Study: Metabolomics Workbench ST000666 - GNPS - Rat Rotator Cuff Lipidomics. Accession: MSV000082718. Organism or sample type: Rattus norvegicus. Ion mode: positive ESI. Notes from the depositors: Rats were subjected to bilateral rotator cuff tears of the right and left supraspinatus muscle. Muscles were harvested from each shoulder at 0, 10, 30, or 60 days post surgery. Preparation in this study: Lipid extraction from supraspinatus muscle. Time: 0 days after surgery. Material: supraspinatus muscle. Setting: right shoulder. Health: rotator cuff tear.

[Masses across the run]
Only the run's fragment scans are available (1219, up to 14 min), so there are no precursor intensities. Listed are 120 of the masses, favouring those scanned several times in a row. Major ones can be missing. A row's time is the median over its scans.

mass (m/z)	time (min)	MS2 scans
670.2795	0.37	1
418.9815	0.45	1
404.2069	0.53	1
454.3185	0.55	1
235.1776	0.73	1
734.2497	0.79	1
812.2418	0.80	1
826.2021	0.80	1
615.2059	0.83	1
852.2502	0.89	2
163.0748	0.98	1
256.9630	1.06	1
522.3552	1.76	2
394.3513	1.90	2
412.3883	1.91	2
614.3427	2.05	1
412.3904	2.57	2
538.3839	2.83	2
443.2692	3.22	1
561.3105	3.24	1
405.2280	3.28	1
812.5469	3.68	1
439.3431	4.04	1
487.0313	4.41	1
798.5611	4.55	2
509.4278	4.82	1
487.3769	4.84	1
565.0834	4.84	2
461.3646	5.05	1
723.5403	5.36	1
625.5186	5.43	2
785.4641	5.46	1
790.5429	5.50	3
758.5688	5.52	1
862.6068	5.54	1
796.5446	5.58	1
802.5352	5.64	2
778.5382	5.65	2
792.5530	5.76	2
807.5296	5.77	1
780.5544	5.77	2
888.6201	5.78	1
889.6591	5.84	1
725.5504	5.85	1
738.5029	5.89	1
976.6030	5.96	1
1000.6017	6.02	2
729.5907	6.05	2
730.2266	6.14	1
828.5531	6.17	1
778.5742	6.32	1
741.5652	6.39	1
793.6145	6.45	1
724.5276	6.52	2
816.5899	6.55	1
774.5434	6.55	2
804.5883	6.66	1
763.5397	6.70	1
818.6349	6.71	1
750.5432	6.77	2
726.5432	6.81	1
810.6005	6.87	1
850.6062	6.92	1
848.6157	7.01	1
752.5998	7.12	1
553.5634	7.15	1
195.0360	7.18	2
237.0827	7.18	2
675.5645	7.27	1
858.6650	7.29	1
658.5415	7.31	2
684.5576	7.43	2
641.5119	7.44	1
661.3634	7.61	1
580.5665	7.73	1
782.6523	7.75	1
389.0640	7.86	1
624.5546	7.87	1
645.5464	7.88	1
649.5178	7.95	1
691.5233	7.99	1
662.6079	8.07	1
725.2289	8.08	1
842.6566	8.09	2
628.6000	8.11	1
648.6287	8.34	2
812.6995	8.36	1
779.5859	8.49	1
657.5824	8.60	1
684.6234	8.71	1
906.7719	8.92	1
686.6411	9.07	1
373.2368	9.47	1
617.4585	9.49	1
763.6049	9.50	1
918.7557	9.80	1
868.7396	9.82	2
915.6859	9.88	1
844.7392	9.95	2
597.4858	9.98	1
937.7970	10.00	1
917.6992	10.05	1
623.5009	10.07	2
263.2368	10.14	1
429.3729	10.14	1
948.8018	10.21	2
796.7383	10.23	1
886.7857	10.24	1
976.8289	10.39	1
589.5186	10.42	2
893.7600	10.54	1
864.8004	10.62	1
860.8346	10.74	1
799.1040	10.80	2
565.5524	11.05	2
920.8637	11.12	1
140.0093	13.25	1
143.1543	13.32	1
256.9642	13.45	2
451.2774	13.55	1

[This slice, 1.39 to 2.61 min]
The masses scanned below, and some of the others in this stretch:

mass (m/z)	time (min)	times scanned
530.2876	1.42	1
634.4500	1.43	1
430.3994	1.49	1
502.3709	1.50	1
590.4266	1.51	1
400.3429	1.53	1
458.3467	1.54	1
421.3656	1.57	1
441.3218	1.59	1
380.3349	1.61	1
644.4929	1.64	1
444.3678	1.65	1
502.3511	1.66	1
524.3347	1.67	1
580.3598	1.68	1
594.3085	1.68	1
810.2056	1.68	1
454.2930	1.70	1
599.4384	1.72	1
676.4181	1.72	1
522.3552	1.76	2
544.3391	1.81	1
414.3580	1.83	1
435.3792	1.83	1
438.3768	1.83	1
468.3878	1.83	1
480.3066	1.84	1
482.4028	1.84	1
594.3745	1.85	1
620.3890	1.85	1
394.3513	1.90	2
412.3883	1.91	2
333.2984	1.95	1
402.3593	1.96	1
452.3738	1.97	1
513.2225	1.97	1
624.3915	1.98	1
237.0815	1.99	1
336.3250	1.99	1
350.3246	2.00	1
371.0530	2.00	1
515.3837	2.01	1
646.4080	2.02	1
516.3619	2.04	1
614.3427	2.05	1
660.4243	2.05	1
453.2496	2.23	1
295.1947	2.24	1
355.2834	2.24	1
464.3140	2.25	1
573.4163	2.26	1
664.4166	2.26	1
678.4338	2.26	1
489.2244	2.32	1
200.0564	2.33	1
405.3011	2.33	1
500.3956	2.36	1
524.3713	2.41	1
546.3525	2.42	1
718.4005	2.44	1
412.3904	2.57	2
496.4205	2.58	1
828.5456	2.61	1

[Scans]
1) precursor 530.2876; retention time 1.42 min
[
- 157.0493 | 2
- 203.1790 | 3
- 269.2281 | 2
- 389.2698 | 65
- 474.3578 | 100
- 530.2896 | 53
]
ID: Tentative composition C26H45NO8P+.

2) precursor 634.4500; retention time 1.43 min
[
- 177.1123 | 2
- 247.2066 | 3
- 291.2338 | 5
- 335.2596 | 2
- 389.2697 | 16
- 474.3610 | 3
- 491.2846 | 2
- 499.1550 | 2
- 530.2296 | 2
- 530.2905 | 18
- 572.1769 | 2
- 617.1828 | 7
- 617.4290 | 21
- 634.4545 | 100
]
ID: Tentative composition C33H64NO10+. A better scan would help confirm this.

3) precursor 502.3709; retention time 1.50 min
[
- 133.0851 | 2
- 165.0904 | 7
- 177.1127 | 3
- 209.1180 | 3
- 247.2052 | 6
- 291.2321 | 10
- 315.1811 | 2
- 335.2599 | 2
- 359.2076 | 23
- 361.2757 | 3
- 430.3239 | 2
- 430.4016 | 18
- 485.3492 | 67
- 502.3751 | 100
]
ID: Tentatively CCCCCCC(C)(C)c1ccc(OCCOCCOCCOCCOCCOCCO)cc1 or a related isomer (C27H48O7, [M+NH4]+). Confidence 0.51.
Fragment ions: 165.0904 C10H13O2+; 209.1180 C12H17O3+; 247.2052 C17H27O+; 359.2076 C18H31O7+; 485.3492 C27H49O7+; 502.3751 C27H52NO7+ precursor
Possible structures for C27H48O7 [M+NH4]+ (probability): CCCCCCC(C)(C)c1ccc(OCCOCCOCCOCCOCCOCCO)cc1 0.23; CCCCCCCCCc1ccc(OCCOCCOCCOCCOCCOCCO)cc1 0.19; something else 0.58

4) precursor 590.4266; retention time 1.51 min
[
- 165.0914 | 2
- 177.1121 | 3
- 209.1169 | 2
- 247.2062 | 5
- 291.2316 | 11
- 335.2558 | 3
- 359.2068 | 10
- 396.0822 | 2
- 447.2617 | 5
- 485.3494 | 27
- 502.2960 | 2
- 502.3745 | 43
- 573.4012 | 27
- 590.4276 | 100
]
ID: Tentative composition C31H60NO9+. Confidence 0.56.
Fragment ions: 165.0914 C10H13O2+; 247.2062 C17H27O+; 291.2316 C19H31O2+; 359.2068 C18H31O7+; 485.3494 C27H49O7+; 502.3745 C27H52NO7+; 573.4012 C31H57O9+; 590.4276 C31H60NO9+ precursor

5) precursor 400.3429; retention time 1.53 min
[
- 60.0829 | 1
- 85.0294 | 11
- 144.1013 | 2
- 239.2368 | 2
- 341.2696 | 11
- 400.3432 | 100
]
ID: The ion is C23H46NO4+. Confidence 1.00. Class: Fatty Acyls.
Fragment ions: 85.0294 C4H5O2+; 144.1013 C7H14NO2+; 239.2368 C16H31O+; 341.2696 C20H37O4+; 400.3432 C23H46NO4+ precursor

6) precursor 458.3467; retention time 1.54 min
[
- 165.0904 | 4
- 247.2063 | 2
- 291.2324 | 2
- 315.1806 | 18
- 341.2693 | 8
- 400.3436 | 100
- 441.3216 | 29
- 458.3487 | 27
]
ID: The ion is C25H48NO6+. Confidence 0.94.
Fragment ions: 315.1806 C16H27O6+; 341.2693 C20H37O4+; 400.3436 C23H46NO4+; 441.3216 C25H45O6+; 458.3487 C25H48NO6+ precursor

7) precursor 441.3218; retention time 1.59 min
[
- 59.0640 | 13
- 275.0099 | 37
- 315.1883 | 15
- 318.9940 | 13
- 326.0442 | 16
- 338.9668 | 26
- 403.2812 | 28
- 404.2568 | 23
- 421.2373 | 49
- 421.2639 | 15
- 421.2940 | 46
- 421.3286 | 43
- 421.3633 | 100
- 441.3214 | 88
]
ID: Tentative composition C25H45O6+. Another ion of the same compound would help confirm this. Some main peaks are unassigned, so the spectrum may be mixed.

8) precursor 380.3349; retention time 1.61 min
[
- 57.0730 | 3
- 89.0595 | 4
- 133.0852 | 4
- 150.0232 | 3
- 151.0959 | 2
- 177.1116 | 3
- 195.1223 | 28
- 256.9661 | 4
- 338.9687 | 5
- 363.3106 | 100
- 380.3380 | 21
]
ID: Likely 3,6,9,12-Tetraoxatetracosan-1-ol, CCCCCCCCCCCCOCCOCCOCCOCCO or a close isomer (C20H42O5, [M+NH4]+). Confidence 0.76. Class: Organooxygen compounds.
Fragment ions: 195.1223 C8H19O5+; 363.3106 C20H43O5+; 380.3380 C20H46NO5+ precursor

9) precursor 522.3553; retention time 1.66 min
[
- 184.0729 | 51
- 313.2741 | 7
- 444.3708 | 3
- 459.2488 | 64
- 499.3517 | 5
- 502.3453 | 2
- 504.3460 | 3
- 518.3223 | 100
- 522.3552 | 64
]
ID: The ion is C26H53NO7P+. Some main peaks are unassigned, so the spectrum may be mixed.

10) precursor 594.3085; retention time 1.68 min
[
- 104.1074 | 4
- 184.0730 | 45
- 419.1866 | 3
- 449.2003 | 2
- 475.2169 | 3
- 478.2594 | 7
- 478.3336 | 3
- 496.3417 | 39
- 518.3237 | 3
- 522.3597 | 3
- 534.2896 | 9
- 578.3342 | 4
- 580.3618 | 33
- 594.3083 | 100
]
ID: Precursor loses C2H4O2 to 534.2896. By mass alone: 104.1074 C5H14NO+.

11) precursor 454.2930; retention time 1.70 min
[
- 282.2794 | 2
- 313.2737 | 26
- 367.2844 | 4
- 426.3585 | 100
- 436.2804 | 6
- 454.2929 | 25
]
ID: The ion is C21H45NO7P+. Some main peaks are unassigned, so the spectrum may be mixed.

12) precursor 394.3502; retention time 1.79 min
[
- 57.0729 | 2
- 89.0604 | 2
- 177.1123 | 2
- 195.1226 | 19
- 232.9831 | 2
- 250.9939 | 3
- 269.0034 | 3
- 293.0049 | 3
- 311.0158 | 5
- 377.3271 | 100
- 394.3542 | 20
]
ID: C21H48NO5+; most likely C21H44O5 as [M+NH4]+. No structure assigned. Confidence 0.90. Class: Organooxygen compounds.
Fragment ions: 195.1226 C8H19O5+; 377.3271 C21H45O5+; 394.3542 C21H48NO5+ precursor
Possible structures for C21H44O5 [M+NH4]+ (probability): 2-[2-[2-(2-tridecoxyethoxy)ethoxy]ethoxy]ethanol, CCCCCCCCCCCCCOCCOCCOCCOCCO 0.25; 2-[2-[2-[2-(11-methyldodecoxy)ethoxy]ethoxy]ethoxy]ethanol, CC(C)CCCCCCCCCCOCCOCCOCCOCCO 0.03; something else 0.72

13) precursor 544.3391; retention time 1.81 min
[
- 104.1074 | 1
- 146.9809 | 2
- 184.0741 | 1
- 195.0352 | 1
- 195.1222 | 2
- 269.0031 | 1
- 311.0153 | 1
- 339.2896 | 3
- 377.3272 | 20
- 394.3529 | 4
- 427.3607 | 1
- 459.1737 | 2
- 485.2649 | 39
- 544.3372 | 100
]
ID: Likely the lipid LPC 18:1 or its isomer PC O-18:1 (C26H52NO7P, [M+Na]+). Another ion of the same compound would help confirm this. Confidence 0.72.
Fragment ions: 339.2896 C21H39O3+; 485.2649 C23H43NaO7P+; 544.3372 C26H52NNaO7P+ precursor

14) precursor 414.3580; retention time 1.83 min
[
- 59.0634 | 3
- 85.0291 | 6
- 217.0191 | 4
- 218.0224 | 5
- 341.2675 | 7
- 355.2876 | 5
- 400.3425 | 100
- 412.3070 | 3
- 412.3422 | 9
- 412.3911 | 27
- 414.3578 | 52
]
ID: Tentative composition C24H48NO4+. Confidence 0.78.
Fragment ions: 85.0291 C4H5O2+; 341.2675 C20H37O4+; 400.3425 C23H46NO4+; 414.3578 C24H48NO4+ precursor

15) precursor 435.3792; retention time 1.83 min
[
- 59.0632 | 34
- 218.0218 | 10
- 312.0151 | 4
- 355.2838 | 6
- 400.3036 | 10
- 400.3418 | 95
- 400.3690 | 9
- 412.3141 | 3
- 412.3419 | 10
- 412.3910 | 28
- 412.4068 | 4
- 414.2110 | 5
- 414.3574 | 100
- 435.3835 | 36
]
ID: The ion is C23H51N2O5+. Another ion of the same compound would help confirm this. Some main peaks are unassigned, so the spectrum may be mixed.

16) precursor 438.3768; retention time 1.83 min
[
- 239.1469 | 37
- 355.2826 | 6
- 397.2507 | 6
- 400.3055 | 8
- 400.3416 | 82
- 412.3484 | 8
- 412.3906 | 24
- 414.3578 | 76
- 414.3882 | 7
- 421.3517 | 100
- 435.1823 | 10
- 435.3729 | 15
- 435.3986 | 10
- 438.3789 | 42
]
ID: Tentative composition C23H52NO6+. A better scan would help confirm this.

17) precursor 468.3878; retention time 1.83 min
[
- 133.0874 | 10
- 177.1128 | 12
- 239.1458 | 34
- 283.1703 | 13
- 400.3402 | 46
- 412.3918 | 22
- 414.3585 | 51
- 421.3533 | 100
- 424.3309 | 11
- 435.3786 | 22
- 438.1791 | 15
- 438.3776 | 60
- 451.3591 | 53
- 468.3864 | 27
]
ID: Tentative composition C24H54NO7+. A better scan would help confirm this.

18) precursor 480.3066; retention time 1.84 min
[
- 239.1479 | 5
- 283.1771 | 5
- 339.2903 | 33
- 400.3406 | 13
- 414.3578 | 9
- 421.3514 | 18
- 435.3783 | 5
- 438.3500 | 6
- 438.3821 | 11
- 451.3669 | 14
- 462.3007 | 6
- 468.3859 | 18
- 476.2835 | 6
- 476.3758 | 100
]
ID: Lipid: LPE 18:1 (C23H46NO7P, [M+H]+).
Fragment ions: 339.2903 C21H39O3+; 400.3406 C23H46NO4+

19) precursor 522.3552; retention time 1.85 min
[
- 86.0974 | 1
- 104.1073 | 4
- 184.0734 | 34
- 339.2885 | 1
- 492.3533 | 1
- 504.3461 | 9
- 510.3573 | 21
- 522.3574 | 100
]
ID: Comes out with scan 13, and the two masses fit one molecule, C26H52NO7P, as [M+Na]+ there and [M+H]+ here. Fragments are those of a lysophosphatidylcholine. Mass fits LPC 18:1, C26H52NO7P, as [M+H]+.
Fragment ions: 104.1073 C5H14NO+; 184.0734 C5H15NO4P+; 504.3461 C26H51NO6P+; 522.3574 C26H53NO7P+ precursor

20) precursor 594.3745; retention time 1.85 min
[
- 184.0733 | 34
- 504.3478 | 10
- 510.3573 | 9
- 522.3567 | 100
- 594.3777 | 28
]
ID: Tentatively the lipid PC 21:1;O (C29H56NO9P, [M+H]+). A better scan would help confirm this. Confidence 0.62.
Fragment ions: 184.0733 C5H15NO4P+; 510.3573 C25H53NO7P+; 522.3567 C26H53NO7P+; 594.3777 C29H57NO9P+ precursor

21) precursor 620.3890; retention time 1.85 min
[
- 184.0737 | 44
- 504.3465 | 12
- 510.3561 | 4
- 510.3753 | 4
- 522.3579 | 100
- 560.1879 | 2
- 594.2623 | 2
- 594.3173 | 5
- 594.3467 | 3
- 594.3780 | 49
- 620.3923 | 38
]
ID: Tentative composition C31H59NO9P+.
Fragment ions: 184.0737 C5H15NO4P+; 504.3465 C26H51NO6P+; 510.3561 C25H53NO7P+; 522.3579 C26H53NO7P+; 594.3780 C29H57NO9P+; 620.3923 C31H59NO9P+ precursor

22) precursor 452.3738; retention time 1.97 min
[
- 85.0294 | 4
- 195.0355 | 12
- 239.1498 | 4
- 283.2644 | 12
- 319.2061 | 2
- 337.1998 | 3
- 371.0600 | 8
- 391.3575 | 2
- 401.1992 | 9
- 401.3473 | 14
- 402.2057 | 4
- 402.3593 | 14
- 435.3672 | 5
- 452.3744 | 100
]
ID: Tentative composition C27H50NO4+.

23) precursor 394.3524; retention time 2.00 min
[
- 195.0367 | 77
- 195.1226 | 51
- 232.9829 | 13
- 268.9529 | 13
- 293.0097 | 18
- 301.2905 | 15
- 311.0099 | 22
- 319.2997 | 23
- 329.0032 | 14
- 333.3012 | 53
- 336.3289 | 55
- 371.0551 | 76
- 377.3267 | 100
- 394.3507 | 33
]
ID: Tentative composition C21H48NO5+. Some main peaks are unassigned, so the spectrum may be mixed.

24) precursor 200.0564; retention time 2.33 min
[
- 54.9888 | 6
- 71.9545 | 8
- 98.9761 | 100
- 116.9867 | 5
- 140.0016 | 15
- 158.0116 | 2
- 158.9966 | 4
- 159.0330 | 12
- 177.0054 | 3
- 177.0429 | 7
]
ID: Probably not a sample metabolite as such: calcium adduct ion, CaC5H15NO3Na+. Confidence 0.61.

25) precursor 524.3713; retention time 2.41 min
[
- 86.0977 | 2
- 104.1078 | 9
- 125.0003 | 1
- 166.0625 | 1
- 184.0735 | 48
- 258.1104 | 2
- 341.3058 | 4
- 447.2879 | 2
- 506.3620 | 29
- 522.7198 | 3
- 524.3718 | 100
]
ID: Fragments are those of a lysophosphatidylcholine. Mass fits LPC 18:0, C26H54NO7P, as [M+H]+.
Fragment ions: 104.1078 C5H14NO+; 184.0735 C5H15NO4P+; 258.1104 C8H21NO6P+; 341.3058 C21H41O3+; 506.3620 C26H53NO6P+; 524.3718 C26H55NO7P+ precursor

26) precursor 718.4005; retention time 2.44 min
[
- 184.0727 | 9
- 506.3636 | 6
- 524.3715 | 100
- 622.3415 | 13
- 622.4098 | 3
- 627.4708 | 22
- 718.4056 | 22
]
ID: Ranked ion formulas (unconfirmed): C39H62NO7P2+, score 0.11.

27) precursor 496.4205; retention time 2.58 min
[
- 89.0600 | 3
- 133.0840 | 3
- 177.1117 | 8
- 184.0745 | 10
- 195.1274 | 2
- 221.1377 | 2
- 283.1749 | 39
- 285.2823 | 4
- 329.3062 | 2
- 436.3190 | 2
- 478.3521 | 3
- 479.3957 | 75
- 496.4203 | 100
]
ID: C26H58NO7+; most likely C26H54O7 as [M+NH4]+. No structure assigned. Confidence 0.95. Class: Organooxygen compounds.
Fragment ions: 283.1749 C12H27O7+; 479.3957 C26H55O7+; 496.4203 C26H58NO7+ precursor

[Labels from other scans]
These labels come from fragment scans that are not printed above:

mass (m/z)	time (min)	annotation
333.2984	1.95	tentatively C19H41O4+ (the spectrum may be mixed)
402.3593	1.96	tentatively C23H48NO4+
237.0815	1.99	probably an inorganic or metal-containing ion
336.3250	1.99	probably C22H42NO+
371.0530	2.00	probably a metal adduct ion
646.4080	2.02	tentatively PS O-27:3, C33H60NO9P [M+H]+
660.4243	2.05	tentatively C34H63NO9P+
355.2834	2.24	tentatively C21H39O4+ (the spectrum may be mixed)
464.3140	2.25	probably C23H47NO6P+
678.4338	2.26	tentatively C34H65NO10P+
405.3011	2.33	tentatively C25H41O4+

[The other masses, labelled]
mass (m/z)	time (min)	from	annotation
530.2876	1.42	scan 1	tentatively C26H45NO8P+
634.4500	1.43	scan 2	tentatively C33H64NO10+
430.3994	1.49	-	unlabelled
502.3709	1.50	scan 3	tentatively CCCCCCC(C)(C)c1ccc(OCCOCCOCCOCCOCCOCCO)cc1 or an isomer, C27H48O7 [M+NH4]+, usually a lab contaminant
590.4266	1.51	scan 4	tentatively C31H60NO9+
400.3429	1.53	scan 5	C23H46NO4+
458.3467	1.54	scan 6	C25H48NO6+
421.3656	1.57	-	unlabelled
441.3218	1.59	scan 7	tentatively C25H45O6+ (the spectrum may be mixed)
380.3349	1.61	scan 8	likely 3,6,9,12-Tetraoxatetracosan-1-ol or an isomer, C20H42O5 [M+NH4]+, usually a lab contaminant
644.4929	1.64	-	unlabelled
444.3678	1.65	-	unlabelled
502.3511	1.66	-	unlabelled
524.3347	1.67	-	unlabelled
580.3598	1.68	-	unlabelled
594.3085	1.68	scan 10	unlabelled
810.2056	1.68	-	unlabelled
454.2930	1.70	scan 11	probably C21H45NO7P+ (the spectrum may be mixed)
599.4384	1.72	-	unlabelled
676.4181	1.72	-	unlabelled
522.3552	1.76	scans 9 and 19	LPC 18:1, C26H52NO7P [M+H]+
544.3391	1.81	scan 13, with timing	probably [M+Na]+ of the molecule that gives 522.3552 (LPC 18:1)
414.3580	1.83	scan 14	tentatively C24H48NO4+
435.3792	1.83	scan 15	probably C23H51N2O5+ (the spectrum may be mixed)
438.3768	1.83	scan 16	tentatively C23H52NO6+
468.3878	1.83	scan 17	tentatively C24H54NO7+
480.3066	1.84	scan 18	LPE 18:1, C23H46NO7P [M+H]+
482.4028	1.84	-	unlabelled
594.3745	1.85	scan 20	tentatively PC 21:1;O, C29H56NO9P [M+H]+
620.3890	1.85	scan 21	tentatively C31H59NO9P+
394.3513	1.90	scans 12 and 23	probably C21H44O5 [M+NH4]+
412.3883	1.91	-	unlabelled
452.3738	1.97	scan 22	tentatively C27H50NO4+
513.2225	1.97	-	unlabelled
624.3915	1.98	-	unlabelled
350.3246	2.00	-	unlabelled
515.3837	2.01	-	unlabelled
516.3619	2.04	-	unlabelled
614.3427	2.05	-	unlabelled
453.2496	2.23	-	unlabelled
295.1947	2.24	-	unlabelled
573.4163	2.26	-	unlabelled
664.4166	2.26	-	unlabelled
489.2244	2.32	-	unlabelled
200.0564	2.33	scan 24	probably a calcium adduct ion
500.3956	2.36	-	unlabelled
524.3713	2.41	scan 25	LPC 18:0, C26H54NO7P [M+H]+
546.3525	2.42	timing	probably [M+Na]+ of the molecule that gives 524.3713 (LPC 18:0)
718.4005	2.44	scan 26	unlabelled
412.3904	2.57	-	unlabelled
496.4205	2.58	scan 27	probably C26H54O7 [M+NH4]+
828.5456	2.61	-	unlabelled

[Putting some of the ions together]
- At 1.76 min, 2 masses probably come from one molecule, LPC 18:1 (C26H52NO7P): 522.3552 [M+H]+ and 544.3391 [M+Na]+.
- At 2.41 min, 2 masses probably come from one molecule, LPC 18:0 (C26H54NO7P): 524.3713 [M+H]+ and 546.3525 [M+Na]+.